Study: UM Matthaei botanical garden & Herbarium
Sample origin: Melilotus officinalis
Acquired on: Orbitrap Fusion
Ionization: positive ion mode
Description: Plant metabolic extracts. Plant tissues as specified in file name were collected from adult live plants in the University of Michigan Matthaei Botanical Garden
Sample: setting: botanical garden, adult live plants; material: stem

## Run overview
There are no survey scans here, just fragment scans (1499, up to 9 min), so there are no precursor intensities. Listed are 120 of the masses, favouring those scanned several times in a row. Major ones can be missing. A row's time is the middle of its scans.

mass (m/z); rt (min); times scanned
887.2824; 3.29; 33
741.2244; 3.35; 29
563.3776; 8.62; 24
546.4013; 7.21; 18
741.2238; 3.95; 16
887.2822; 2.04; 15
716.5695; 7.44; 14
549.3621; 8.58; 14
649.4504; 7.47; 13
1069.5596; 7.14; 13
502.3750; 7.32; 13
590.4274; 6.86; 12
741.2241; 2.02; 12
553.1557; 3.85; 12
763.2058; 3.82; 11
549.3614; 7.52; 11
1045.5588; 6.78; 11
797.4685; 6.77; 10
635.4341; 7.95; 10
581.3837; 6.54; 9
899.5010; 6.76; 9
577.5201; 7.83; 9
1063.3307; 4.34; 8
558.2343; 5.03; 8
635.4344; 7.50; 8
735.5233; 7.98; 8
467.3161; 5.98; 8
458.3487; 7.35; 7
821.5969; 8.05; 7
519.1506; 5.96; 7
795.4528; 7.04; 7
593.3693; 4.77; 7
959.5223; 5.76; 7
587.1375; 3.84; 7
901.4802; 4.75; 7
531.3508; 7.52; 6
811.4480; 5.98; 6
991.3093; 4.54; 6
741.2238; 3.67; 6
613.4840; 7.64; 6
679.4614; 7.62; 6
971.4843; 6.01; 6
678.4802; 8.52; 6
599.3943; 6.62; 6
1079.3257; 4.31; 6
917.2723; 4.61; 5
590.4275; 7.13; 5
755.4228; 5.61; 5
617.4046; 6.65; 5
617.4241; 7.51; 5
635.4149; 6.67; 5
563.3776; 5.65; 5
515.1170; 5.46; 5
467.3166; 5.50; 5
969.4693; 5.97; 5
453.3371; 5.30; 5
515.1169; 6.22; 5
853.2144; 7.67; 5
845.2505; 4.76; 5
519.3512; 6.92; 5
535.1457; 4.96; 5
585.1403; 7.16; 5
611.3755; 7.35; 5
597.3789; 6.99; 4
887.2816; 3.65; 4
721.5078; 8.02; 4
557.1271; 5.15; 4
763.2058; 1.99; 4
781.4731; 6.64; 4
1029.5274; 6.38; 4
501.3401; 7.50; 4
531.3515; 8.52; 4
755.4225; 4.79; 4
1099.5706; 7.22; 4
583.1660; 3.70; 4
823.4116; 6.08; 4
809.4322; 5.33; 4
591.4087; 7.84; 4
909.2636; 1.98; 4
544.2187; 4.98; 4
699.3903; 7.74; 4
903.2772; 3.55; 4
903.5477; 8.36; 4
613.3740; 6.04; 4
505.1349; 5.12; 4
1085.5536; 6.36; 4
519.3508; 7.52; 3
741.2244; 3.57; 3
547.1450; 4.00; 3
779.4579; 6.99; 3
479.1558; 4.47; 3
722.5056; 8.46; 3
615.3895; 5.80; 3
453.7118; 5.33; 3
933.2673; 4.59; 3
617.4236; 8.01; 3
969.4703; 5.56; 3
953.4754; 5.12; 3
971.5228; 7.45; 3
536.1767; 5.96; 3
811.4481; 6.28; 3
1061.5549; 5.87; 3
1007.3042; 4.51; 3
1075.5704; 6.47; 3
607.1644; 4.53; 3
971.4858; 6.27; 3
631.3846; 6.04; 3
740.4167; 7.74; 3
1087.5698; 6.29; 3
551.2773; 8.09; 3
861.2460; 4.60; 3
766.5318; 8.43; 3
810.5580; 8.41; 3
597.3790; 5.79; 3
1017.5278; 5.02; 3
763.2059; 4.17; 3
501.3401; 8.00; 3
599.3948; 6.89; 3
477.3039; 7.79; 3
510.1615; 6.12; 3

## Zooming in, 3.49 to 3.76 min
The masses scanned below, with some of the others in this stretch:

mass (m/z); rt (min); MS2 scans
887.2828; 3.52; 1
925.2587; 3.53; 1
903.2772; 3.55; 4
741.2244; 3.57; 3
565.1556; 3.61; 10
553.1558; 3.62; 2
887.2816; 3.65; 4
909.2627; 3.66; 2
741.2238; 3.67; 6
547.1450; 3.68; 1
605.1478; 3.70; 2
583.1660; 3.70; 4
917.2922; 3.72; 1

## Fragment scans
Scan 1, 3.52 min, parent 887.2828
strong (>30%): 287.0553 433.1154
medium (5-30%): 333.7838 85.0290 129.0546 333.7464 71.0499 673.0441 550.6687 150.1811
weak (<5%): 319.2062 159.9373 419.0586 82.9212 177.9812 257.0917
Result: [M+H]+ of C39H50O23; a weak lead is Astrasikokioside I, CC1OC(OCC2OC(Oc3c(-c4ccc(O)cc4)oc4cc(OC5OC(C)C(O)C(O)C5O)cc(O)c4c3=O)C(OC3OC(C)C(O)C(O)C3O)C(O)C2O)C(O)C(O)C1O or something close to it. Class: Flavonoids.
Candidates for C39H50O23 [M+H]+, with the chance of each: 27% Astrasikokioside I, CC1OC(OCC2OC(Oc3c(-c4ccc(O)cc4)oc4cc(OC5OC(C)C(O)C(O)C5O)cc(O)c4c3=O)C(OC3OC(C)C(O)C(O)C3O)C(O)C2O)C(O)C(O)C1O; 7% Kaempferol 3-isorhamninoside-7-rhamnoside, CC1OC(Oc2cc(O)c3c(=O)c(OC4OC(COC5OC(C)C(OC6OC(C)C(O)C(O)C6O)C(O)C5O)C(O)C(O)C4O)c(-c4ccc(O)cc4)oc3c2)C(O)C(O)C1O; 4% CC1OC(Oc2cc(O)c3c(=O)c(OC4OC(COC5OC(C)C(O)C(O)C5OC5OC(C)C(O)C(O)C5O)C(O)C(O)C4O)c(-c4ccc(O)cc4)oc3c2)C(O)C(O)C1O; 62% other
Peaks: m/z 71.0499 C4H7O+; m/z 85.0290 C4H5O2+; m/z 129.0546 C6H9O3+; m/z 287.0553 C15H11O6+; m/z 319.2062 C23H27O+; m/z 433.1154 C21H21O10+

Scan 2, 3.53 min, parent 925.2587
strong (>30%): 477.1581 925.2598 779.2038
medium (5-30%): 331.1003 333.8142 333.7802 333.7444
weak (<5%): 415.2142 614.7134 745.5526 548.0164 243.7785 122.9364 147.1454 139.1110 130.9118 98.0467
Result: [M+Na]+ of C39H50O24; a weak lead is CC1OC(OCC2OC(OC3C(Oc4c(-c5ccc(O)cc5)oc5cc(OC6OC(C)C(O)C(O)C6O)cc(O)c5c4=O)OC(CO)C(O)C3O)C(O)C(O)C2O)C(O)C(O)C1O or something close to it. Class: Flavonoids. This scan alone may not settle the call.
Peaks: m/z 331.1003 C12H20NaO9+; m/z 477.1581 C18H30NaO13+; m/z 925.2598 precursor

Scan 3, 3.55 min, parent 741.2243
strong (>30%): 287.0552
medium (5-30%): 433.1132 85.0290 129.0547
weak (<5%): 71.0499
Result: Likely formula C33H40O19 ([M+H]+, ion C33H41O19+). Class: Flavonoids.
Candidates for C33H40O19 [M+H]+, with the chance of each: 16% Kaempferol-3-Glucoside-2''-Rhamnoside-7-Rhamnoside, CC1OC(Oc2cc(O)c3c(=O)c(OC4OC(CO)C(O)C(O)C4OC4OC(C)C(O)C(O)C4O)c(-c4ccc(O)cc4)oc3c2)C(O)C(O)C1O; 10% CC1OC(Oc2cc(O)c3c(=O)c(OC4OC(C)C(O)C(O)C4OC4OC(CO)C(O)C(O)C4O)c(-c4ccc(O)cc4)oc3c2)C(O)C(O)C1O; 9% CC1OC(Oc2c(-c3ccc(O)cc3)oc3cc(OC4OC(CO)C(O)C(O)C4OC4OC(C)C(O)C(O)C4O)cc(O)c3c2=O)C(O)C(O)C1O; 8% CC1OC(Oc2cc(O)c3c(=O)c(OC4OC(C)C(OC5OC(CO)C(O)C(O)C5O)C(O)C4O)c(-c4ccc(O)cc4)oc3c2)C(O)C(O)C1O; 57% other
Peaks: m/z 71.0499 C4H7O+; m/z 85.0290 C4H5O2+; m/z 129.0547 C6H9O3+; m/z 287.0552 C15H11O6+; m/z 433.1132 C21H21O10+

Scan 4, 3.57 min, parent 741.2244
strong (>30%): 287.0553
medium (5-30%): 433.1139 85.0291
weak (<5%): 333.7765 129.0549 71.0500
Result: Likely formula C33H40O19 ([M+H]+, ion C33H41O19+). Class: Flavonoids.
Candidates for C33H40O19 [M+H]+, with the chance of each: 16% Kaempferol-3-Glucoside-2''-Rhamnoside-7-Rhamnoside, CC1OC(Oc2cc(O)c3c(=O)c(OC4OC(CO)C(O)C(O)C4OC4OC(C)C(O)C(O)C4O)c(-c4ccc(O)cc4)oc3c2)C(O)C(O)C1O; 10% CC1OC(Oc2cc(O)c3c(=O)c(OC4OC(C)C(O)C(O)C4OC4OC(CO)C(O)C(O)C4O)c(-c4ccc(O)cc4)oc3c2)C(O)C(O)C1O; 9% CC1OC(Oc2c(-c3ccc(O)cc3)oc3cc(OC4OC(CO)C(O)C(O)C4OC4OC(C)C(O)C(O)C4O)cc(O)c3c2=O)C(O)C(O)C1O; 8% CC1OC(Oc2cc(O)c3c(=O)c(OC4OC(C)C(OC5OC(CO)C(O)C(O)C5O)C(O)C4O)c(-c4ccc(O)cc4)oc3c2)C(O)C(O)C1O; 57% other
Peaks: m/z 71.0500 C4H7O+; m/z 85.0291 C4H5O2+; m/z 129.0549 C6H9O3+; m/z 287.0553 C15H11O6+; m/z 433.1139 C21H21O10+

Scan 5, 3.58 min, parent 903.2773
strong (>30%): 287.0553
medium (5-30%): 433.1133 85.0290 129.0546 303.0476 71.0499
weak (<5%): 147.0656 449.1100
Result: Comes out with scan 2, and together they fit one molecule, C39H50O24, as [M+Na]+ there and [M+H]+ here. So this ion is probably C39H51O24+.
Candidates for C39H50O24 [M+H]+, with the chance of each: 13% CC1OC(Oc2c(-c3ccc(O)cc3)oc3cc(OC4OC(C)C(O)C(O)C4OC4OC(CO)C(O)C(O)C4OC4OC(CO)C(O)C(O)C4O)cc(O)c3c2=O)C(O)C(O)C1O; 8% CC1OC(OCC2OC(OC3C(Oc4c(-c5ccc(O)cc5)oc5cc(OC6OC(C)C(O)C(O)C6O)cc(O)c5c4=O)OC(CO)C(O)C3O)C(O)C(O)C2O)C(O)C(O)C1O; 7% CC1OC(OC2C(O)C(C)OC(Oc3cc(O)c4c(=O)c(OC5OC(COC6OC(CO)C(O)C(O)C6O)C(O)C(O)C5O)c(-c5ccc(O)cc5)oc4c3)C2O)C(O)C(O)C1O; 4% CC1OC(Oc2cc(O)c3c(=O)c(OC4OC(C)C(OC5OC(CO)C(O)C(O)C5O)C(O)C4O)c(-c4ccc(O)cc4)oc3c2)C(O)C(O)C1OC1OC(CO)C(O)C(O)C1O; 68% other
Peaks: m/z 71.0499 C4H7O+; m/z 85.0290 C4H5O2+; m/z 129.0546 C6H9O3+; m/z 287.0553 C15H11O6+; m/z 433.1133 C21H21O10+

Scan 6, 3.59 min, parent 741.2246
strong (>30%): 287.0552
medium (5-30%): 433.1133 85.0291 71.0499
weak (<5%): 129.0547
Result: Likely formula C33H40O19 ([M+H]+, ion C33H41O19+). Class: Flavonoids.
Candidates for C33H40O19 [M+H]+, with the chance of each: 16% Kaempferol-3-Glucoside-2''-Rhamnoside-7-Rhamnoside, CC1OC(Oc2cc(O)c3c(=O)c(OC4OC(CO)C(O)C(O)C4OC4OC(C)C(O)C(O)C4O)c(-c4ccc(O)cc4)oc3c2)C(O)C(O)C1O; 10% CC1OC(Oc2cc(O)c3c(=O)c(OC4OC(C)C(O)C(O)C4OC4OC(CO)C(O)C(O)C4O)c(-c4ccc(O)cc4)oc3c2)C(O)C(O)C1O; 9% CC1OC(Oc2c(-c3ccc(O)cc3)oc3cc(OC4OC(CO)C(O)C(O)C4OC4OC(C)C(O)C(O)C4O)cc(O)c3c2=O)C(O)C(O)C1O; 8% CC1OC(Oc2cc(O)c3c(=O)c(OC4OC(C)C(OC5OC(CO)C(O)C(O)C5O)C(O)C4O)c(-c4ccc(O)cc4)oc3c2)C(O)C(O)C1O; 57% other
Peaks: m/z 71.0499 C4H7O+; m/z 85.0291 C4H5O2+; m/z 287.0552 C15H11O6+; m/z 433.1133 C21H21O10+

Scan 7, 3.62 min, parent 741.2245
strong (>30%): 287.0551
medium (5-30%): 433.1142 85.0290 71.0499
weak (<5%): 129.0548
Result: Likely formula C33H40O19 ([M+H]+, ion C33H41O19+). Class: Flavonoids.
Candidates for C33H40O19 [M+H]+, with the chance of each: 16% Kaempferol-3-Glucoside-2''-Rhamnoside-7-Rhamnoside, CC1OC(Oc2cc(O)c3c(=O)c(OC4OC(CO)C(O)C(O)C4OC4OC(C)C(O)C(O)C4O)c(-c4ccc(O)cc4)oc3c2)C(O)C(O)C1O; 10% CC1OC(Oc2cc(O)c3c(=O)c(OC4OC(C)C(O)C(O)C4OC4OC(CO)C(O)C(O)C4O)c(-c4ccc(O)cc4)oc3c2)C(O)C(O)C1O; 9% CC1OC(Oc2c(-c3ccc(O)cc3)oc3cc(OC4OC(CO)C(O)C(O)C4OC4OC(C)C(O)C(O)C4O)cc(O)c3c2=O)C(O)C(O)C1O; 8% CC1OC(Oc2cc(O)c3c(=O)c(OC4OC(C)C(OC5OC(CO)C(O)C(O)C5O)C(O)C4O)c(-c4ccc(O)cc4)oc3c2)C(O)C(O)C1O; 57% other
Peaks: m/z 71.0499 C4H7O+; m/z 85.0290 C4H5O2+; m/z 129.0548 C6H9O3+; m/z 287.0551 C15H11O6+; m/z 433.1142 C21H21O10+

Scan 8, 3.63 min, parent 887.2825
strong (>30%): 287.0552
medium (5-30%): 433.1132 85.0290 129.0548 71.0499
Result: [M+H]+ of C39H50O23; a weak lead is Astrasikokioside I, CC1OC(OCC2OC(Oc3c(-c4ccc(O)cc4)oc4cc(OC5OC(C)C(O)C(O)C5O)cc(O)c4c3=O)C(OC3OC(C)C(O)C(O)C3O)C(O)C2O)C(O)C(O)C1O or something close to it. Class: Flavonoids.
Candidates for C39H50O23 [M+H]+, with the chance of each: 27% Astrasikokioside I, CC1OC(OCC2OC(Oc3c(-c4ccc(O)cc4)oc4cc(OC5OC(C)C(O)C(O)C5O)cc(O)c4c3=O)C(OC3OC(C)C(O)C(O)C3O)C(O)C2O)C(O)C(O)C1O; 7% Kaempferol 3-isorhamninoside-7-rhamnoside, CC1OC(Oc2cc(O)c3c(=O)c(OC4OC(COC5OC(C)C(OC6OC(C)C(O)C(O)C6O)C(O)C5O)C(O)C(O)C4O)c(-c4ccc(O)cc4)oc3c2)C(O)C(O)C1O; 4% CC1OC(Oc2cc(O)c3c(=O)c(OC4OC(COC5OC(C)C(O)C(O)C5OC5OC(C)C(O)C(O)C5O)C(O)C(O)C4O)c(-c4ccc(O)cc4)oc3c2)C(O)C(O)C1O; 62% other
Peaks: m/z 71.0499 C4H7O+; m/z 85.0290 C4H5O2+; m/z 129.0548 C6H9O3+; m/z 287.0552 C15H11O6+; m/z 433.1132 C21H21O10+

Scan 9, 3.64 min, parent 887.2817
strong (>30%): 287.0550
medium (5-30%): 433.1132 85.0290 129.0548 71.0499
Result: [M+H]+ of C39H50O23; a weak lead is Astrasikokioside I, CC1OC(OCC2OC(Oc3c(-c4ccc(O)cc4)oc4cc(OC5OC(C)C(O)C(O)C5O)cc(O)c4c3=O)C(OC3OC(C)C(O)C(O)C3O)C(O)C2O)C(O)C(O)C1O or something close to it. Class: Flavonoids.
Candidates for C39H50O23 [M+H]+, with the chance of each: 27% Astrasikokioside I, CC1OC(OCC2OC(Oc3c(-c4ccc(O)cc4)oc4cc(OC5OC(C)C(O)C(O)C5O)cc(O)c4c3=O)C(OC3OC(C)C(O)C(O)C3O)C(O)C2O)C(O)C(O)C1O; 7% Kaempferol 3-isorhamninoside-7-rhamnoside, CC1OC(Oc2cc(O)c3c(=O)c(OC4OC(COC5OC(C)C(OC6OC(C)C(O)C(O)C6O)C(O)C5O)C(O)C(O)C4O)c(-c4ccc(O)cc4)oc3c2)C(O)C(O)C1O; 4% CC1OC(Oc2cc(O)c3c(=O)c(OC4OC(COC5OC(C)C(O)C(O)C5OC5OC(C)C(O)C(O)C5O)C(O)C(O)C4O)c(-c4ccc(O)cc4)oc3c2)C(O)C(O)C1O; 62% other
Peaks: m/z 71.0499 C4H7O+; m/z 85.0290 C4H5O2+; m/z 129.0548 C6H9O3+; m/z 287.0550 C15H11O6+; m/z 433.1132 C21H21O10+

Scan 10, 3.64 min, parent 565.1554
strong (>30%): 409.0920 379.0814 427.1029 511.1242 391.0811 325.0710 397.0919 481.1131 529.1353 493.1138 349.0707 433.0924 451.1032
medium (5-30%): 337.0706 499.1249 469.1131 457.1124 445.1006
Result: Ion formula C26H29O14+; adduct and structure open. Class: Flavonoids.
Peaks: m/z 325.0710 C18H13O6+; m/z 337.0706 C19H13O6+; m/z 397.0919 C21H17O8+; m/z 427.1029 C22H19O9+; m/z 433.0924 C24H17O8+; m/z 451.1032 C24H19O9+; m/z 457.1124 C23H21O10+; m/z 469.1131 C24H21O10+; m/z 481.1131 C25H21O10+; m/z 493.1138 C26H21O10+; m/z 499.1249 C25H23O11+; m/z 511.1242 C26H23O11+ (loss of 3 H2O); m/z 529.1353 C26H25O12+ (loss of 2 H2O)

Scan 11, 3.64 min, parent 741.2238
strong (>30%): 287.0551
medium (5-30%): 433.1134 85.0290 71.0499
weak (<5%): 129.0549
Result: Likely formula C33H40O19 ([M+H]+, ion C33H41O19+). Class: Flavonoids.
Candidates for C33H40O19 [M+H]+, with the chance of each: 16% Kaempferol-3-Glucoside-2''-Rhamnoside-7-Rhamnoside, CC1OC(Oc2cc(O)c3c(=O)c(OC4OC(CO)C(O)C(O)C4OC4OC(C)C(O)C(O)C4O)c(-c4ccc(O)cc4)oc3c2)C(O)C(O)C1O; 10% CC1OC(Oc2cc(O)c3c(=O)c(OC4OC(C)C(O)C(O)C4OC4OC(CO)C(O)C(O)C4O)c(-c4ccc(O)cc4)oc3c2)C(O)C(O)C1O; 9% CC1OC(Oc2c(-c3ccc(O)cc3)oc3cc(OC4OC(CO)C(O)C(O)C4OC4OC(C)C(O)C(O)C4O)cc(O)c3c2=O)C(O)C(O)C1O; 8% CC1OC(Oc2cc(O)c3c(=O)c(OC4OC(C)C(OC5OC(CO)C(O)C(O)C5O)C(O)C4O)c(-c4ccc(O)cc4)oc3c2)C(O)C(O)C1O; 57% other
Peaks: m/z 71.0499 C4H7O+; m/z 85.0290 C4H5O2+; m/z 129.0549 C6H9O3+; m/z 287.0551 C15H11O6+; m/z 433.1134 C21H21O10+

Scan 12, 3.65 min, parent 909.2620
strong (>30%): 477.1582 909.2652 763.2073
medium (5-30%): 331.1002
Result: Elutes with scan 8, and together they fit one molecule, C39H50O23, as [M+H]+ there and [M+Na]+ here. That would make the ion C39H50NaO23+.
Candidates for C39H50O23 [M+Na]+, with the chance of each: 12% Astrasikokioside I, CC1OC(OCC2OC(Oc3c(-c4ccc(O)cc4)oc4cc(OC5OC(C)C(O)C(O)C5O)cc(O)c4c3=O)C(OC3OC(C)C(O)C(O)C3O)C(O)C2O)C(O)C(O)C1O; 4% Kaempferol 3-isorhamninoside-7-rhamnoside, CC1OC(Oc2cc(O)c3c(=O)c(OC4OC(COC5OC(C)C(OC6OC(C)C(O)C(O)C6O)C(O)C5O)C(O)C(O)C4O)c(-c4ccc(O)cc4)oc3c2)C(O)C(O)C1O; 84% other
Peaks: m/z 331.1002 C12H20NaO9+; m/z 477.1582 C18H30NaO13+; m/z 763.2073 C33H40NaO19+; m/z 909.2652 precursor

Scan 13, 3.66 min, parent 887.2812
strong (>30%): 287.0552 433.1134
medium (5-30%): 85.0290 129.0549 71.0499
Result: [M+H]+ of C39H50O23; a weak lead is Astrasikokioside I, CC1OC(OCC2OC(Oc3c(-c4ccc(O)cc4)oc4cc(OC5OC(C)C(O)C(O)C5O)cc(O)c4c3=O)C(OC3OC(C)C(O)C(O)C3O)C(O)C2O)C(O)C(O)C1O or something close to it. Class: Flavonoids.
Candidates for C39H50O23 [M+H]+, with the chance of each: 27% Astrasikokioside I, CC1OC(OCC2OC(Oc3c(-c4ccc(O)cc4)oc4cc(OC5OC(C)C(O)C(O)C5O)cc(O)c4c3=O)C(OC3OC(C)C(O)C(O)C3O)C(O)C2O)C(O)C(O)C1O; 7% Kaempferol 3-isorhamninoside-7-rhamnoside, CC1OC(Oc2cc(O)c3c(=O)c(OC4OC(COC5OC(C)C(OC6OC(C)C(O)C(O)C6O)C(O)C5O)C(O)C(O)C4O)c(-c4ccc(O)cc4)oc3c2)C(O)C(O)C1O; 4% CC1OC(Oc2cc(O)c3c(=O)c(OC4OC(COC5OC(C)C(O)C(O)C5OC5OC(C)C(O)C(O)C5O)C(O)C(O)C4O)c(-c4ccc(O)cc4)oc3c2)C(O)C(O)C1O; 62% other
Peaks: m/z 71.0499 C4H7O+; m/z 85.0290 C4H5O2+; m/z 129.0549 C6H9O3+; m/z 287.0552 C15H11O6+; m/z 433.1134 C21H21O10+

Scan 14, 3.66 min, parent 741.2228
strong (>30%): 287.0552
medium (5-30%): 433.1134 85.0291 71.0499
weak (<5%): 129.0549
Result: Likely formula C33H40O19 ([M+H]+, ion C33H41O19+). Class: Flavonoids.
Candidates for C33H40O19 [M+H]+, with the chance of each: 16% Kaempferol-3-Glucoside-2''-Rhamnoside-7-Rhamnoside, CC1OC(Oc2cc(O)c3c(=O)c(OC4OC(CO)C(O)C(O)C4OC4OC(C)C(O)C(O)C4O)c(-c4ccc(O)cc4)oc3c2)C(O)C(O)C1O; 10% CC1OC(Oc2cc(O)c3c(=O)c(OC4OC(C)C(O)C(O)C4OC4OC(CO)C(O)C(O)C4O)c(-c4ccc(O)cc4)oc3c2)C(O)C(O)C1O; 9% CC1OC(Oc2c(-c3ccc(O)cc3)oc3cc(OC4OC(CO)C(O)C(O)C4OC4OC(C)C(O)C(O)C4O)cc(O)c3c2=O)C(O)C(O)C1O; 8% CC1OC(Oc2cc(O)c3c(=O)c(OC4OC(C)C(OC5OC(CO)C(O)C(O)C5O)C(O)C4O)c(-c4ccc(O)cc4)oc3c2)C(O)C(O)C1O; 57% other
Peaks: m/z 71.0499 C4H7O+; m/z 85.0291 C4H5O2+; m/z 129.0549 C6H9O3+; m/z 287.0552 C15H11O6+; m/z 433.1134 C21H21O10+

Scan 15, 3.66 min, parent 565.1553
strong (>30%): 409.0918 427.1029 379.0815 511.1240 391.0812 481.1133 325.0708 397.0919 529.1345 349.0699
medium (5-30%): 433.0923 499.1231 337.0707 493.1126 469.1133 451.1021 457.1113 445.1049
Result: [M+H]+ of Isoschaftoside (C26H28O14); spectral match. O=c1cc(-c2ccc(O)cc2)oc2c(C3OC(CO)C(O)C(O)C3O)c(O)c(C3OCC(O)C(O)C3O)c(O)c12 The spectrum does not separate it from Schaftoside (O=c1cc(-c2ccc(O)cc2)oc2c(C3OCC(O)C(O)C3O)c(O)c(C3OC(CO)C(O)C(O)C3O)c(O)c12). (Phenylpropanoids and polyketides / Flavonoids).
Peaks: m/z 325.0708 C18H13O6+; m/z 337.0707 C19H13O6+; m/z 397.0919 C21H17O8+; m/z 427.1029 C22H19O9+; m/z 433.0923 C24H17O8+; m/z 451.1021 C24H19O9+; m/z 457.1113 C23H21O10+; m/z 469.1133 C24H21O10+; m/z 481.1133 C25H21O10+; m/z 493.1126 C26H21O10+; m/z 499.1231 C25H23O11+; m/z 511.1240 C26H23O11+ (loss of 3 H2O); m/z 529.1345 C26H25O12+ (loss of 2 H2O)

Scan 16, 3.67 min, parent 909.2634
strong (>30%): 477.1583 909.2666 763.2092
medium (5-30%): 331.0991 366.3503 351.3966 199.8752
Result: Comes out with scan 8, and the two masses fit one molecule, C39H50O23, as [M+H]+ there and [M+Na]+ here. That would make the ion C39H50NaO23+.
Candidates for C39H50O23 [M+Na]+, with the chance of each: 12% Astrasikokioside I, CC1OC(OCC2OC(Oc3c(-c4ccc(O)cc4)oc4cc(OC5OC(C)C(O)C(O)C5O)cc(O)c4c3=O)C(OC3OC(C)C(O)C(O)C3O)C(O)C2O)C(O)C(O)C1O; 4% Kaempferol 3-isorhamninoside-7-rhamnoside, CC1OC(Oc2cc(O)c3c(=O)c(OC4OC(COC5OC(C)C(OC6OC(C)C(O)C(O)C6O)C(O)C5O)C(O)C(O)C4O)c(-c4ccc(O)cc4)oc3c2)C(O)C(O)C1O; 84% other
Peaks: m/z 331.0991 C12H20NaO9+; m/z 909.2666 precursor

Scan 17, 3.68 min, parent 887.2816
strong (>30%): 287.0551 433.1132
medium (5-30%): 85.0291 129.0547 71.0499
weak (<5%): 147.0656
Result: [M+H]+ of C39H50O23; a weak lead is Astrasikokioside I, CC1OC(OCC2OC(Oc3c(-c4ccc(O)cc4)oc4cc(OC5OC(C)C(O)C(O)C5O)cc(O)c4c3=O)C(OC3OC(C)C(O)C(O)C3O)C(O)C2O)C(O)C(O)C1O or something close to it. Class: Flavonoids.
Candidates for C39H50O23 [M+H]+, with the chance of each: 27% Astrasikokioside I, CC1OC(OCC2OC(Oc3c(-c4ccc(O)cc4)oc4cc(OC5OC(C)C(O)C(O)C5O)cc(O)c4c3=O)C(OC3OC(C)C(O)C(O)C3O)C(O)C2O)C(O)C(O)C1O; 7% Kaempferol 3-isorhamninoside-7-rhamnoside, CC1OC(Oc2cc(O)c3c(=O)c(OC4OC(COC5OC(C)C(OC6OC(C)C(O)C(O)C6O)C(O)C5O)C(O)C(O)C4O)c(-c4ccc(O)cc4)oc3c2)C(O)C(O)C1O; 4% CC1OC(Oc2cc(O)c3c(=O)c(OC4OC(COC5OC(C)C(O)C(O)C5OC5OC(C)C(O)C(O)C5O)C(O)C(O)C4O)c(-c4ccc(O)cc4)oc3c2)C(O)C(O)C1O; 62% other
Peaks: m/z 71.0499 C4H7O+; m/z 85.0291 C4H5O2+; m/z 129.0547 C6H9O3+; m/z 287.0551 C15H11O6+; m/z 433.1132 C21H21O10+

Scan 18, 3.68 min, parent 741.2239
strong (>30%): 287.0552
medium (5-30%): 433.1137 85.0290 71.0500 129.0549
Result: Likely formula C33H40O19 ([M+H]+, ion C33H41O19+). Class: Flavonoids.
Candidates for C33H40O19 [M+H]+, with the chance of each: 16% Kaempferol-3-Glucoside-2''-Rhamnoside-7-Rhamnoside, CC1OC(Oc2cc(O)c3c(=O)c(OC4OC(CO)C(O)C(O)C4OC4OC(C)C(O)C(O)C4O)c(-c4ccc(O)cc4)oc3c2)C(O)C(O)C1O; 10% CC1OC(Oc2cc(O)c3c(=O)c(OC4OC(C)C(O)C(O)C4OC4OC(CO)C(O)C(O)C4O)c(-c4ccc(O)cc4)oc3c2)C(O)C(O)C1O; 9% CC1OC(Oc2c(-c3ccc(O)cc3)oc3cc(OC4OC(CO)C(O)C(O)C4OC4OC(C)C(O)C(O)C4O)cc(O)c3c2=O)C(O)C(O)C1O; 8% CC1OC(Oc2cc(O)c3c(=O)c(OC4OC(C)C(OC5OC(CO)C(O)C(O)C5O)C(O)C4O)c(-c4ccc(O)cc4)oc3c2)C(O)C(O)C1O; 57% other
Peaks: m/z 71.0500 C4H7O+; m/z 85.0290 C4H5O2+; m/z 129.0549 C6H9O3+; m/z 287.0552 C15H11O6+; m/z 433.1137 C21H21O10+

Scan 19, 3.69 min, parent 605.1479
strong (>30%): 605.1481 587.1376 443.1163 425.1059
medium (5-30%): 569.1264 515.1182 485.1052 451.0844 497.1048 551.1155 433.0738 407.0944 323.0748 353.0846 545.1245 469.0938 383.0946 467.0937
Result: [M+Na]+ of C26H30O15; a weak lead is O=C(CC(=O)c1c(O)c(C2OCC(O)C(O)C2O)c(O)c(C2OC(CO)C(O)C(O)C2O)c1O)c1ccc(O)cc1 or something close to it.
Candidates for C26H30O15 [M+Na]+, with the chance of each: 37% O=C(CC(=O)c1c(O)c(C2OCC(O)C(O)C2O)c(O)c(C2OC(CO)C(O)C(O)C2O)c1O)c1ccc(O)cc1; 63% other
Peaks: m/z 353.0846 C14H18NaO9+; m/z 383.0946 C15H20NaO10+; m/z 407.0944 C17H20NaO10+; m/z 425.1059 C17H22NaO11+; m/z 433.0738 C18H18NaO11+; m/z 443.1163 C17H24NaO12+; m/z 451.0844 C18H20NaO12+; m/z 467.0937 C22H20NaO10+; m/z 469.0938 C18H22NaO13+; m/z 485.1052 C22H22NaO11+; m/z 497.1048 C23H22NaO11+; m/z 545.1245 C24H26NaO13+ (loss of C2H4O2); m/z 587.1376 C26H28NaO14+ (loss of H2O); m/z 605.1481 precursor

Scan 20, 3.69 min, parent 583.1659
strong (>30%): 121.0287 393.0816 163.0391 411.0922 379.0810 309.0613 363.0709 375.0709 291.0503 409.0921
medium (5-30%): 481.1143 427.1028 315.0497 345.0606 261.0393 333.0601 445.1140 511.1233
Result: Appears at about the same time as scan 19, and the two masses fit one molecule, C26H30O15, as [M+Na]+ there and [M+H]+ here. That would make the ion C26H31O15+.
Candidates for C26H30O15 [M+H]+, with the chance of each: 13% O=C(CC(=O)c1c(O)c(C2OCC(O)C(O)C2O)c(O)c(C2OC(CO)C(O)C(O)C2O)c1O)c1ccc(O)cc1; 87% other
Peaks: m/z 121.0287 C7H5O2+; m/z 163.0391 C9H7O3+; m/z 261.0393 C13H9O6+; m/z 291.0503 C14H11O7+; m/z 309.0613 C14H13O8+; m/z 315.0497 C16H11O7+; m/z 333.0601 C16H13O8+; m/z 345.0606 C17H13O8+; m/z 363.0709 C17H15O9+; m/z 375.0709 C18H15O9+; m/z 393.0816 C18H17O10+; m/z 411.0922 C18H19O11+; m/z 445.1140 C22H21O10+; m/z 481.1143 C25H21O10+; m/z 511.1233 C26H23O11+

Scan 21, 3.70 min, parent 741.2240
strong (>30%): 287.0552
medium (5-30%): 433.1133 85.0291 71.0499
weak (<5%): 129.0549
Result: Likely formula C33H40O19 ([M+H]+, ion C33H41O19+). Class: Flavonoids.
Candidates for C33H40O19 [M+H]+, with the chance of each: 16% Kaempferol-3-Glucoside-2''-Rhamnoside-7-Rhamnoside, CC1OC(Oc2cc(O)c3c(=O)c(OC4OC(CO)C(O)C(O)C4OC4OC(C)C(O)C(O)C4O)c(-c4ccc(O)cc4)oc3c2)C(O)C(O)C1O; 10% CC1OC(Oc2cc(O)c3c(=O)c(OC4OC(C)C(O)C(O)C4OC4OC(CO)C(O)C(O)C4O)c(-c4ccc(O)cc4)oc3c2)C(O)C(O)C1O; 9% CC1OC(Oc2c(-c3ccc(O)cc3)oc3cc(OC4OC(CO)C(O)C(O)C4OC4OC(C)C(O)C(O)C4O)cc(O)c3c2=O)C(O)C(O)C1O; 8% CC1OC(Oc2cc(O)c3c(=O)c(OC4OC(C)C(OC5OC(CO)C(O)C(O)C5O)C(O)C4O)c(-c4ccc(O)cc4)oc3c2)C(O)C(O)C1O; 57% other
Peaks: m/z 71.0499 C4H7O+; m/z 85.0291 C4H5O2+; m/z 129.0549 C6H9O3+; m/z 287.0552 C15H11O6+; m/z 433.1133 C21H21O10+

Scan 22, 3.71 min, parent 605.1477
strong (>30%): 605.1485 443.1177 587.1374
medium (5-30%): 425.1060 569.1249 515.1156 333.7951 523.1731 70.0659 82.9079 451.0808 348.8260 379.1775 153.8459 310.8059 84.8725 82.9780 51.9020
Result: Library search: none. No formula scored well. Precursor loses H2O to 587.1374. Small ions: 70.0659 C4H8N+. Commonly read as 70.0659 (proline immonium), though other structures fit.

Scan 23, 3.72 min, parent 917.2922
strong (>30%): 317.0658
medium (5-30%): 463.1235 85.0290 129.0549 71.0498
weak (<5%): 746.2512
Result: [M+H]+ of C40H52O24; a weak lead is COc1cc(-c2oc3cc(OC4OC(C)C(O)C(O)C4O)cc(O)c3c(=O)c2OC2OC(COC3OC(C)C(O)C(O)C3O)C(O)C(O)C2OC2OC(C)C(O)C(O)C2O)ccc1O or something close to it. Class: Flavonoids.
Peaks: m/z 71.0498 C4H7O+; m/z 85.0290 C4H5O2+; m/z 129.0549 C6H9O3+; m/z 317.0658 C16H13O7+; m/z 463.1235 C22H23O11+

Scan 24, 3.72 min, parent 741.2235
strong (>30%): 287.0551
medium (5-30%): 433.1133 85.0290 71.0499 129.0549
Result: Likely formula C33H40O19 ([M+H]+, ion C33H41O19+). Class: Flavonoids.
Candidates for C33H40O19 [M+H]+, with the chance of each: 16% Kaempferol-3-Glucoside-2''-Rhamnoside-7-Rhamnoside, CC1OC(Oc2cc(O)c3c(=O)c(OC4OC(CO)C(O)C(O)C4OC4OC(C)C(O)C(O)C4O)c(-c4ccc(O)cc4)oc3c2)C(O)C(O)C1O; 10% CC1OC(Oc2cc(O)c3c(=O)c(OC4OC(C)C(O)C(O)C4OC4OC(CO)C(O)C(O)C4O)c(-c4ccc(O)cc4)oc3c2)C(O)C(O)C1O; 9% CC1OC(Oc2c(-c3ccc(O)cc3)oc3cc(OC4OC(CO)C(O)C(O)C4OC4OC(C)C(O)C(O)C4O)cc(O)c3c2=O)C(O)C(O)C1O; 8% CC1OC(Oc2cc(O)c3c(=O)c(OC4OC(C)C(OC5OC(CO)C(O)C(O)C5O)C(O)C4O)c(-c4ccc(O)cc4)oc3c2)C(O)C(O)C1O; 57% other
Peaks: m/z 71.0499 C4H7O+; m/z 85.0290 C4H5O2+; m/z 129.0549 C6H9O3+; m/z 287.0551 C15H11O6+; m/z 433.1133 C21H21O10+

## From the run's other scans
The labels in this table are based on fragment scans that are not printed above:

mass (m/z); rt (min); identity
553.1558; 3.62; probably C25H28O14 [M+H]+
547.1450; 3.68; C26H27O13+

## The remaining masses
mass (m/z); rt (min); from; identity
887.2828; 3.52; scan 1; tentatively Astrasikokioside I or an isomer, C39H50O23 [M+H]+
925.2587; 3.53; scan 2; tentatively CC1OC(OCC2OC(OC3C(Oc4c(-c5ccc(O)cc5)oc5cc(OC6OC(C)C(O)C(O)C6O)cc(O)c5c4=O)OC(CO)C(O)C3O)C(O)C(O)C2O)C(O)C(O)C1O or an isomer, C39H50O24 [M+Na]+
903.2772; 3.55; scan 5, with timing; probably [M+H]+ of the molecule that gives 925.2587 (C39H50O24)
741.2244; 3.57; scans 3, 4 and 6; probably C33H40O19 [M+H]+
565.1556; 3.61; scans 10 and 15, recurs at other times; putatively Isoschaftoside or an isomer, C26H28O14 [M+H]+ (perhaps background, or a peak's tail)
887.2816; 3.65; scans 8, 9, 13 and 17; tentatively Astrasikokioside I or an isomer, C39H50O23 [M+H]+
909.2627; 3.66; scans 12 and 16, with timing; probably [M+Na]+ of the molecule that gives 887.2816 (tentatively Astrasikokioside I or an isomer)
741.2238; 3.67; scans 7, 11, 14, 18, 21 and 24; probably C33H40O19 [M+H]+
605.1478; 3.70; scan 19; tentatively O=C(CC(=O)c1c(O)c(C2OCC(O)C(O)C2O)c(O)c(C2OC(CO)C(O)C(O)C2O)c1O)c1ccc(O)cc1 or an isomer, C26H30O15 [M+Na]+
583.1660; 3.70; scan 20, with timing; probably [M+H]+ of the molecule that gives 605.1478 (C26H30O15)
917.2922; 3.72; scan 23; tentatively COc1cc(-c2oc3cc(OC4OC(C)C(O)C(O)C4O)cc(O)c3c(=O)c2OC2OC(COC3OC(C)C(O)C(O)C3O)C(O)C(O)C2OC2OC(C)C(O)C(O)C2O)ccc1O or an isomer, C40H52O24 [M+H]+

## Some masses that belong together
- At 3.53 min, 2 masses probably come from one molecule, tentatively CC1OC(OCC2OC(OC3C(Oc4c(-c5ccc(O)cc5)oc5cc(OC6OC(C)C(O)C(O)C6O)cc(O)c5c4=O)OC(CO)C(O)C3O)C(O)C(O)C2O)C(O)C(O)C1O or an isomer (C39H50O24): 925.2587 [M+Na]+ and 903.2772 [M+H]+.
- At 3.65 min, 2 masses probably come from one molecule, tentatively Astrasikokioside I or an isomer (C39H50O23): 887.2816 [M+H]+ and 909.2627 [M+Na]+.
- At 3.70 min, 2 masses probably come from one molecule, tentatively O=C(CC(=O)c1c(O)c(C2OCC(O)C(O)C2O)c(O)c(C2OC(CO)C(O)C(O)C2O)c1O)c1ccc(O)cc1 or an isomer (C26H30O15): 605.1478 [M+Na]+ and 583.1660 [M+H]+.